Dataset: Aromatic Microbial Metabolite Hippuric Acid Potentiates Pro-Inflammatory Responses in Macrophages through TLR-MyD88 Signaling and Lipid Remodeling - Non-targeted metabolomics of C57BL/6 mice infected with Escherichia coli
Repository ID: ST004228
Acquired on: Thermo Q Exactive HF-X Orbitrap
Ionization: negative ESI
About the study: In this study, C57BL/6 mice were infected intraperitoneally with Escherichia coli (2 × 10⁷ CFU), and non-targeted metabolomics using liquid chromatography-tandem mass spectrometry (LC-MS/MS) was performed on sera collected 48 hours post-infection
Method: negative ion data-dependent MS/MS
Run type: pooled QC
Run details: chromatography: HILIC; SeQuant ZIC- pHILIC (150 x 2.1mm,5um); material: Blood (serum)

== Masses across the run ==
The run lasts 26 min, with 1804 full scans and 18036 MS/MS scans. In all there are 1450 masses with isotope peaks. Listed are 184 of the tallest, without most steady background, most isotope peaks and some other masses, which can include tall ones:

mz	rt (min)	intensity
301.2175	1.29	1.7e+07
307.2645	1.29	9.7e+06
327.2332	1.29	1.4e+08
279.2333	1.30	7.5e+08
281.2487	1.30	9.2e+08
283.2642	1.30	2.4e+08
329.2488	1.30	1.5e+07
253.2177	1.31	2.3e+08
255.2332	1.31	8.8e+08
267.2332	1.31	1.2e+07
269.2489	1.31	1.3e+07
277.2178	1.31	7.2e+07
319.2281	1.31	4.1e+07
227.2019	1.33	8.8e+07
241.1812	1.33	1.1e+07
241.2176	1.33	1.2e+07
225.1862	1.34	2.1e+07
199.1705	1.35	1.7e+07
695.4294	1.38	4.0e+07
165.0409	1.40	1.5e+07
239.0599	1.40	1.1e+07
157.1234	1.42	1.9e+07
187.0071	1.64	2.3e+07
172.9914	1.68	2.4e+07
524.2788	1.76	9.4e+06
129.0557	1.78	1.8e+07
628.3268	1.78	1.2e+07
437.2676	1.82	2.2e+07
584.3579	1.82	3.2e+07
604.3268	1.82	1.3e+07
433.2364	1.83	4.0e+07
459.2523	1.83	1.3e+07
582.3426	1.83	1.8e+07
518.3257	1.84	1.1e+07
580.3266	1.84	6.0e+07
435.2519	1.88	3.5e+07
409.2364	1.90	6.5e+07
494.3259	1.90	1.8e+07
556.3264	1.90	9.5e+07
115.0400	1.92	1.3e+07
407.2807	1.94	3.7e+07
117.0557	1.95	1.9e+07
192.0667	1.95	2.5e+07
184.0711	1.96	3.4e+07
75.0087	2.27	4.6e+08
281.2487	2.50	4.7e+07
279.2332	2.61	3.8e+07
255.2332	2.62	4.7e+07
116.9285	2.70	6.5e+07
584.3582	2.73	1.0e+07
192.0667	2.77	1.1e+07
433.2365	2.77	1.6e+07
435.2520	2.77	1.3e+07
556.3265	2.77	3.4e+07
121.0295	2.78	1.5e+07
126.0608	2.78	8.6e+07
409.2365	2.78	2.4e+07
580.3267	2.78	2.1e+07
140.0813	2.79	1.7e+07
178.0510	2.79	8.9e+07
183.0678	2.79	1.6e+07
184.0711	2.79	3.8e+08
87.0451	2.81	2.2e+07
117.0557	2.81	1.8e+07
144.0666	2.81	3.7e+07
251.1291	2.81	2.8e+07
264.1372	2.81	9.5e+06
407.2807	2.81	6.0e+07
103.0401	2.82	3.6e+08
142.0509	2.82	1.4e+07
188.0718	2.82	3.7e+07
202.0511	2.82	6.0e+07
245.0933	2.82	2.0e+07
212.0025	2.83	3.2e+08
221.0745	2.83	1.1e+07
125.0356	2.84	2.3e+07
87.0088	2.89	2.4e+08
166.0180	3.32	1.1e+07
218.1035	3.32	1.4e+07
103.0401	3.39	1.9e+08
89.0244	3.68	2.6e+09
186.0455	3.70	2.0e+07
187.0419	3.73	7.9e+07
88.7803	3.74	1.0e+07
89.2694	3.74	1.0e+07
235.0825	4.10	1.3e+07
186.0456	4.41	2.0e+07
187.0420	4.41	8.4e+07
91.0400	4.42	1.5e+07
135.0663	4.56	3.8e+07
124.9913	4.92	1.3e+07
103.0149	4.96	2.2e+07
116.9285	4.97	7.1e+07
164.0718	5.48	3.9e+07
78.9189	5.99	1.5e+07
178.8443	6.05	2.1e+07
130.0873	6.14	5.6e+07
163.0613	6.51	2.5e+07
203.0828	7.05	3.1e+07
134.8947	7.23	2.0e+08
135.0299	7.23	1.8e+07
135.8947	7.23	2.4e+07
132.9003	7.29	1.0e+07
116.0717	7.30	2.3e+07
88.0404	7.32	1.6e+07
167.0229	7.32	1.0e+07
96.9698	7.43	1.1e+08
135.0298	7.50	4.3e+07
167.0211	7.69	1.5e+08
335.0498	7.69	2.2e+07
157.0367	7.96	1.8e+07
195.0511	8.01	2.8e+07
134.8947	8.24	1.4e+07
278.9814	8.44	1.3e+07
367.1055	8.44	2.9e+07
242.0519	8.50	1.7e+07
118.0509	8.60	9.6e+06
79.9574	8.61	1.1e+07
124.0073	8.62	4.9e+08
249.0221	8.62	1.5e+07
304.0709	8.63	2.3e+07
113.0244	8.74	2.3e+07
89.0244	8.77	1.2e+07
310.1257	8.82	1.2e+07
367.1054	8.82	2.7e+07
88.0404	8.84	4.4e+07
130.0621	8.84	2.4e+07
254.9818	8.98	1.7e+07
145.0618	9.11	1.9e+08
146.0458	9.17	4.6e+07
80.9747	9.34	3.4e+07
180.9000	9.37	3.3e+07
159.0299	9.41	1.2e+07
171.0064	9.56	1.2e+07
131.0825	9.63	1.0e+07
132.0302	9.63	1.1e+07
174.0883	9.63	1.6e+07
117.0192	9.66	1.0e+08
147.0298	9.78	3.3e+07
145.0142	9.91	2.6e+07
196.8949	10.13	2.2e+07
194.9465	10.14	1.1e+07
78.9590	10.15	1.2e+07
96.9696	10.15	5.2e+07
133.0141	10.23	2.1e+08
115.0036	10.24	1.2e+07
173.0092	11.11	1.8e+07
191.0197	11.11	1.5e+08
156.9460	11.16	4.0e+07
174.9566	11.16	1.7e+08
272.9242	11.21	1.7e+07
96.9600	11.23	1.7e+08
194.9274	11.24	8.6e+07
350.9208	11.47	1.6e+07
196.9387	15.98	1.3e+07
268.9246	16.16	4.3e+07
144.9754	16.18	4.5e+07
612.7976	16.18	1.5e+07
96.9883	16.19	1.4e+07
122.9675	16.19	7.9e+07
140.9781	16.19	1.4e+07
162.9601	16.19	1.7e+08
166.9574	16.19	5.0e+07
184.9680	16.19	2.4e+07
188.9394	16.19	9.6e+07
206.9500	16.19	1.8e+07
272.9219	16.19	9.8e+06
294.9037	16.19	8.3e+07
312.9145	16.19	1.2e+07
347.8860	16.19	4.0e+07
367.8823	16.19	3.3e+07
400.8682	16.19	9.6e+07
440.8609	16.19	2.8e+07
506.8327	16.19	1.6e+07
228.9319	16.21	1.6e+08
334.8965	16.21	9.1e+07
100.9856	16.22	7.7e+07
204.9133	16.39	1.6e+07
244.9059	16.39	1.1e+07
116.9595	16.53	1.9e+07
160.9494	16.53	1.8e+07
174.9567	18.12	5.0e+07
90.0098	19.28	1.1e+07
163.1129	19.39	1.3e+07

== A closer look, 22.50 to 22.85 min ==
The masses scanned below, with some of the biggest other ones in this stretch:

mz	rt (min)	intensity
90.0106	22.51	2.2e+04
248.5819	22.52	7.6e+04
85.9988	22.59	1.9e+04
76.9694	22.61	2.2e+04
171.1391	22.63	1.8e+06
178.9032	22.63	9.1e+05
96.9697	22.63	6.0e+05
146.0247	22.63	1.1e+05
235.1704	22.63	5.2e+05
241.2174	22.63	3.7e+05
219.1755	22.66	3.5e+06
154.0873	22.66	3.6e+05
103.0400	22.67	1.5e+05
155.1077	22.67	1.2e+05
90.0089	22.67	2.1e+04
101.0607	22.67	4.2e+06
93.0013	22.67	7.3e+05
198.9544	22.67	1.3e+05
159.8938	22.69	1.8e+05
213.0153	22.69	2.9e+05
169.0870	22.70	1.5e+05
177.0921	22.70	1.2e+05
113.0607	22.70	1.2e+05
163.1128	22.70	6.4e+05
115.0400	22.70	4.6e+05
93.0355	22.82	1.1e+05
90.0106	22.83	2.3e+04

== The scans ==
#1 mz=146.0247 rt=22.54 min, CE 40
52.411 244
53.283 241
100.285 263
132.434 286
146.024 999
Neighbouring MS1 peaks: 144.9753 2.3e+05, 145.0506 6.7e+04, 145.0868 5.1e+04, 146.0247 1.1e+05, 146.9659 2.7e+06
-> Tentative composition C8H4NO2-. A better scan would help confirm this. Much of the strong signal is not assigned to this ion.

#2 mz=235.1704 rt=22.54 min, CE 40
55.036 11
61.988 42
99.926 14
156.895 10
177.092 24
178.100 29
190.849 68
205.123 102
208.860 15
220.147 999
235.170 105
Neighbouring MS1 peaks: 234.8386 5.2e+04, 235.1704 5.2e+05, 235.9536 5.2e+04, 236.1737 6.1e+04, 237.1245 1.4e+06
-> Ion C15H23O2-, likely [M-H]- of C15H24O2; structure open. Estimated probability 1.00. Class: Phenols.
Chance of each structure for C15H24O2 [M-H]-:
2,6-di-tert-butyl-4-methoxyphenol, COc1cc(C(C)(C)C)c(O)c(C(C)(C)C)c1 (0.31)
2,5-Di-tert-butyl-4-methoxyphenol, COc1cc(C(C)(C)C)c(O)cc1C(C)(C)C (0.16)
something else (0.53)
Annotated peaks:
m/z 205.123 C13H17O2- loss of C2H6
m/z 220.147 C14H20O2-•
m/z 235.170 C15H23O2- (precursor)

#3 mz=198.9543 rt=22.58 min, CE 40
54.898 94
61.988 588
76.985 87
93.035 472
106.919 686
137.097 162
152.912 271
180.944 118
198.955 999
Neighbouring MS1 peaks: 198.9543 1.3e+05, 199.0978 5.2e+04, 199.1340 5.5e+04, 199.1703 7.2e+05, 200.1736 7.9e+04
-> Mass differences fit C2H6O to 152.912. The spectrum may be mixed.

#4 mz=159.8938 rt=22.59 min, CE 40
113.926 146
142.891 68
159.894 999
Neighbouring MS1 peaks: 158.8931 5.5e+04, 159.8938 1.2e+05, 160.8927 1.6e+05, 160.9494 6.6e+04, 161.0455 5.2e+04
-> Reads as inorganic or metal-containing ion. Estimated probability 0.80.

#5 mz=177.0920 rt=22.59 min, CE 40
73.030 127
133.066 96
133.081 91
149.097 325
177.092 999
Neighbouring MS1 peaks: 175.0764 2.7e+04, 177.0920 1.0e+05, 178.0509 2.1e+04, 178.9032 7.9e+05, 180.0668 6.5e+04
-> Ion C11H13O2-, likely [M-H]- of C11H14O2; structure open. Estimated probability 0.98.
Chance of each structure for C11H14O2 [M-H]-:
4-tert-Butylbenzoic acid, CC(C)(C)c1ccc(C(=O)O)cc1 (0.12)
3-tert-Butyl-2-hydroxybenzaldehyde, CC(C)(C)c1cccc(C=O)c1O (0.03)
something else (0.85)
Annotated peaks:
m/z 73.030 C3H5O2-
m/z 133.066 C9H9O- loss of C2H4O
m/z 149.097 C10H13O- loss of CO
m/z 177.092 C11H13O2- (precursor)

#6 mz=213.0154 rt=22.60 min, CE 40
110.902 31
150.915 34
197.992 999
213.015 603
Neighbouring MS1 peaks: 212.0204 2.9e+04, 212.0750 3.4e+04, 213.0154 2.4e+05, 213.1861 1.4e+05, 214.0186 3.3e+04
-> Ion C7H5N2O6-, likely [M-H]- of C7H6N2O6; structure open. Estimated probability 0.92.
Chance of each structure for C7H6N2O6 [M-H]-:
COc1cc([N+](=O)[O-])c(O)cc1[N+](=O)[O-] (in silico) (0.07)
2-Methoxy-4,6-dinitrophenol, COc1cc([N+](=O)[O-])cc([N+](=O)[O-])c1O (0.07)
3,5-dinitroguaiacol, COc1c(O)cc([N+](=O)[O-])cc1[N+](=O)[O-] (0.05)
something else (0.81)

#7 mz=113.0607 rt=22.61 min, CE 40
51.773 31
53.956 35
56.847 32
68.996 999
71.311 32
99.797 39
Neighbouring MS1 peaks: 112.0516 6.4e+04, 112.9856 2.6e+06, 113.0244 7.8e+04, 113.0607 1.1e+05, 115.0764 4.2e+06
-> Tentative composition C6H9O2-. May be an in-source fragment. Much of the strong signal is not assigned to this ion. The spectrum may be mixed.

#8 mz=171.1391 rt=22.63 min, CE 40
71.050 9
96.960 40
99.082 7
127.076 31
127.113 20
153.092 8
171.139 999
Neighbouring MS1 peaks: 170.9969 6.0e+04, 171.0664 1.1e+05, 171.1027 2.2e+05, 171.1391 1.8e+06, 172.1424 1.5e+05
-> Ion C10H19O2-, likely [M-H]- of C10H20O2; structure open. Estimated probability 0.96.
Annotated peaks:
m/z 71.050 C4H7O-
m/z 99.082 C6H11O- loss of C4H8O
m/z 127.076 C7H11O2- loss of C3H8
m/z 127.113 C8H15O- loss of C2H4O
m/z 171.139 C10H19O2- (precursor)

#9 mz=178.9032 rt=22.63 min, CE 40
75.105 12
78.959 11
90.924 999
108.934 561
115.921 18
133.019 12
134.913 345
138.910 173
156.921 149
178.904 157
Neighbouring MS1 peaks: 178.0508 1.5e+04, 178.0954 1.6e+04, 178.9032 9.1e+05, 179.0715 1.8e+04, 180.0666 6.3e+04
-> Reads as inorganic or metal-containing ion. Estimated probability 0.80.

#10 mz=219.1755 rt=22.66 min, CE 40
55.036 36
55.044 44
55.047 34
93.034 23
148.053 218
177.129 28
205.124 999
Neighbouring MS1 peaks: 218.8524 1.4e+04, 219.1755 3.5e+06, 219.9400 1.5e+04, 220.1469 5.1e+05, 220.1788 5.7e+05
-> Tentative composition C15H23O-. Much of the strong signal is not assigned to this ion.

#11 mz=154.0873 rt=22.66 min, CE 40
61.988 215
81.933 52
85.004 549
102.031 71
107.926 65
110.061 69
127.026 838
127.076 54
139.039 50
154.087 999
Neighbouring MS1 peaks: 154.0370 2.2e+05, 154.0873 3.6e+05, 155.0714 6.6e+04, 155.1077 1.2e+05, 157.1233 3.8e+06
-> No annotation.

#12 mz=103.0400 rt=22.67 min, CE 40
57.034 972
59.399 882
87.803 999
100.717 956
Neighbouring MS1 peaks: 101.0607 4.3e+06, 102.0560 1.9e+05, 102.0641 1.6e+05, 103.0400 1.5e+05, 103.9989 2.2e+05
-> Ion formula C4H7O3-; adduct and structure open. A better scan would help confirm this. Much of the strong signal is not assigned to this ion.

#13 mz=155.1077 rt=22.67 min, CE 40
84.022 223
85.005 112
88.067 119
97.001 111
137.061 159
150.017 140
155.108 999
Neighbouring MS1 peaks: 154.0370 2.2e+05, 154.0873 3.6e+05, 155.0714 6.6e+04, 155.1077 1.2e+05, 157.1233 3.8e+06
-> Tentative composition C9H15O2-.

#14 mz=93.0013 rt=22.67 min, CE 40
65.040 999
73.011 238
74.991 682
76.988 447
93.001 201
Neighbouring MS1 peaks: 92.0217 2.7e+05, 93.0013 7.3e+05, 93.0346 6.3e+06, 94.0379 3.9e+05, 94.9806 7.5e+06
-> Tentative composition C2H5O2S-. This ion alone may not settle the call. The spectrum may be mixed.

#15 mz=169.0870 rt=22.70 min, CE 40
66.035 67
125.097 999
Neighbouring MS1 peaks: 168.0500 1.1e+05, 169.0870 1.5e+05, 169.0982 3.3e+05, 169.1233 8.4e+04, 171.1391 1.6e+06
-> Ion C9H13O3-, likely [M-H]- of C9H14O3; structure open. Estimated probability 0.97.
Chance of each structure for C9H14O3 [M-H]-:
CC(=O)C1CC(C(=O)O)C1(C)C (0.10)
2,2-dimethyl-4-oxocyclohexane-1-carboxylic acid, CC1(C)CC(=O)CCC1C(=O)O (0.08)
3,3-dimethyl-4-oxocyclohexane-1-carboxylic acid, CC1(C)CC(C(=O)O)CCC1=O (0.05)
2,2-dimethyl-5-oxocyclohexane-1-carboxylic acid, CC1(C)CCC(=O)CC1C(=O)O (0.04)
1-methyl-2-oxabicyclo[2.2.2]octane-3-carboxylic acid, CC12CCC(CC1)C(C(=O)O)O2 (0.03)
something else (0.70)
Annotated peaks:
m/z 125.097 C8H13O- loss of CO2

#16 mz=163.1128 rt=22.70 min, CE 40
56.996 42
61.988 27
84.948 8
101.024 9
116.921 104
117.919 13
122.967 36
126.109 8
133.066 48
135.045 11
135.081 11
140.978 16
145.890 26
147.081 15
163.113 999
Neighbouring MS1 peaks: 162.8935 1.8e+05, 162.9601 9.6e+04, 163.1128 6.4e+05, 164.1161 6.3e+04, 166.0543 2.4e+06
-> Ion formula C11H15O-; adduct and structure open.

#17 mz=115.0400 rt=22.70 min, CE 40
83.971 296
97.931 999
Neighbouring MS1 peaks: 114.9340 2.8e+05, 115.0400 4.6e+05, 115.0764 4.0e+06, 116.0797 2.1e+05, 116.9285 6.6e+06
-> Ion formula C5H7O3-; adduct and structure open. A better scan would help confirm this. The spectrum may be mixed.

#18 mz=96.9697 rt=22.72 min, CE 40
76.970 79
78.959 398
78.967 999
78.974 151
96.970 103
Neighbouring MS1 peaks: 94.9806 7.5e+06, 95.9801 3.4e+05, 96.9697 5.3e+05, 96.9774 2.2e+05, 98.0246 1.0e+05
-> Reads as inorganic or metal-containing ion. Estimated probability 0.80.

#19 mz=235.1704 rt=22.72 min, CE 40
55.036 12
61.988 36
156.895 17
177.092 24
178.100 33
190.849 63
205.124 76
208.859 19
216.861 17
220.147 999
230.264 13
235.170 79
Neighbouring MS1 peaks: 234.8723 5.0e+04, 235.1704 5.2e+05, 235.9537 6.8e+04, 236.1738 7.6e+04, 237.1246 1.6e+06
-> Ion C15H23O2-, likely [M-H]- of C15H24O2; structure open. Estimated probability 1.00. Class: Phenols.
Chance of each structure for C15H24O2 [M-H]-:
2,6-di-tert-butyl-4-methoxyphenol, COc1cc(C(C)(C)C)c(O)c(C(C)(C)C)c1 (0.31)
2,5-Di-tert-butyl-4-methoxyphenol, COc1cc(C(C)(C)C)c(O)cc1C(C)(C)C (0.16)
something else (0.53)
Annotated peaks:
m/z 205.124 C13H17O2- loss of C2H6
m/z 220.147 C14H20O2-•
m/z 235.170 C15H23O2- (precursor)

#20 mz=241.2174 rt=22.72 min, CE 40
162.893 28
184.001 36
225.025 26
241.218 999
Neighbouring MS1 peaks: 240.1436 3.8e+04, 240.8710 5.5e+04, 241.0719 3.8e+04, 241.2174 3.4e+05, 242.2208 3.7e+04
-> Tentative composition C15H29O2-.

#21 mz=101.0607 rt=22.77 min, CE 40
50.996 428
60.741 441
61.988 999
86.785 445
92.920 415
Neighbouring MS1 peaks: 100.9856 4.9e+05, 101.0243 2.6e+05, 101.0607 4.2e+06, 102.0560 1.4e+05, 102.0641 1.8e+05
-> Tentative composition C5H9O2-. Much of the strong signal is not assigned to this ion.

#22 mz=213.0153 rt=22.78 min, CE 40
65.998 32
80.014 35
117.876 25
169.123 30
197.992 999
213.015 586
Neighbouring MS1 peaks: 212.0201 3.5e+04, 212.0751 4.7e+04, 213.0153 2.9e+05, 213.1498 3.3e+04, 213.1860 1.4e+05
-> Tentative composition C7H5N2O6-. Estimated probability 0.67.

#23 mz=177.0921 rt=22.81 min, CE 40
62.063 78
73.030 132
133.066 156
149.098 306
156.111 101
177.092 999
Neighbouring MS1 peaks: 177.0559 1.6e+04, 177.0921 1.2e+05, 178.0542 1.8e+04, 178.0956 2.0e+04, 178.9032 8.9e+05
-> Ion C11H13O2-, likely [M-H]- of C11H14O2; structure open. Estimated probability 0.91.
Annotated peaks:
m/z 73.030 C3H5O2-
m/z 133.066 C9H9O- loss of C2H4O
m/z 149.098 C10H13O- loss of CO
m/z 177.092 C11H13O2- (precursor)

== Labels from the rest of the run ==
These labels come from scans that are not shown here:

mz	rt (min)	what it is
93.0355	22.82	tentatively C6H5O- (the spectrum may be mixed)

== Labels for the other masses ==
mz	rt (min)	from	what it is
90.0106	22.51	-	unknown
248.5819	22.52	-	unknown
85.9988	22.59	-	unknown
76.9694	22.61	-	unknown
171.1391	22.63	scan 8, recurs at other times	probably C10H20O2 [M-H]- (perhaps background, or a peak's tail)
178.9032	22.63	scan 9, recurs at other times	probably an inorganic or metal-containing ion (perhaps background, or a peak's tail)
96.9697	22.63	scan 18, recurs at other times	probably an inorganic or metal-containing ion (perhaps background, or a peak's tail)
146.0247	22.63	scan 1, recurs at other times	tentatively C8H4NO2- (the spectrum may be mixed) (perhaps background, or a peak's tail)
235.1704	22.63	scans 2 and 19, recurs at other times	probably C15H24O2 [M-H]- (perhaps background, or a peak's tail)
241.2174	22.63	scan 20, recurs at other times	tentatively C15H29O2- (perhaps background, or a peak's tail)
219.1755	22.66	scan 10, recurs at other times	tentatively C15H23O- (the spectrum may be mixed) (perhaps background, or a peak's tail)
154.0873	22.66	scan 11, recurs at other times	unknown (perhaps background, or a peak's tail)
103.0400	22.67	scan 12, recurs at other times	probably C4H7O3- (the spectrum may be mixed) (perhaps background, or a peak's tail)
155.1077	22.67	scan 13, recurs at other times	tentatively C9H15O2- (perhaps background, or a peak's tail)
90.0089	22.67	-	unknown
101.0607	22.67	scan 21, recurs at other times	tentatively C5H9O2- (the spectrum may be mixed) (perhaps background, or a peak's tail)
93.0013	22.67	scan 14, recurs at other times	tentatively C2H5O2S- (the spectrum may be mixed) (perhaps background, or a peak's tail)
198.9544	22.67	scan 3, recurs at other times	unknown (perhaps background, or a peak's tail)
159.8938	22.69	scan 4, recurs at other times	probably an inorganic or metal-containing ion (perhaps background, or a peak's tail)
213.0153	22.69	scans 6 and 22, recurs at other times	probably C7H6N2O6 [M-H]- (perhaps background, or a peak's tail)
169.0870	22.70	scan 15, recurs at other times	probably C9H14O3 [M-H]- (perhaps background, or a peak's tail)
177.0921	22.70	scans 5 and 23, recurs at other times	probably C11H14O2 [M-H]- (perhaps background, or a peak's tail)
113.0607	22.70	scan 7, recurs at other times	tentatively C6H9O2- (the spectrum may be mixed) (perhaps background, or a peak's tail)
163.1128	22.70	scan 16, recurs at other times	probably C11H15O- (perhaps background, or a peak's tail)
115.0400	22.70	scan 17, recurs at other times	probably C5H7O3- (the spectrum may be mixed) (perhaps background, or a peak's tail)
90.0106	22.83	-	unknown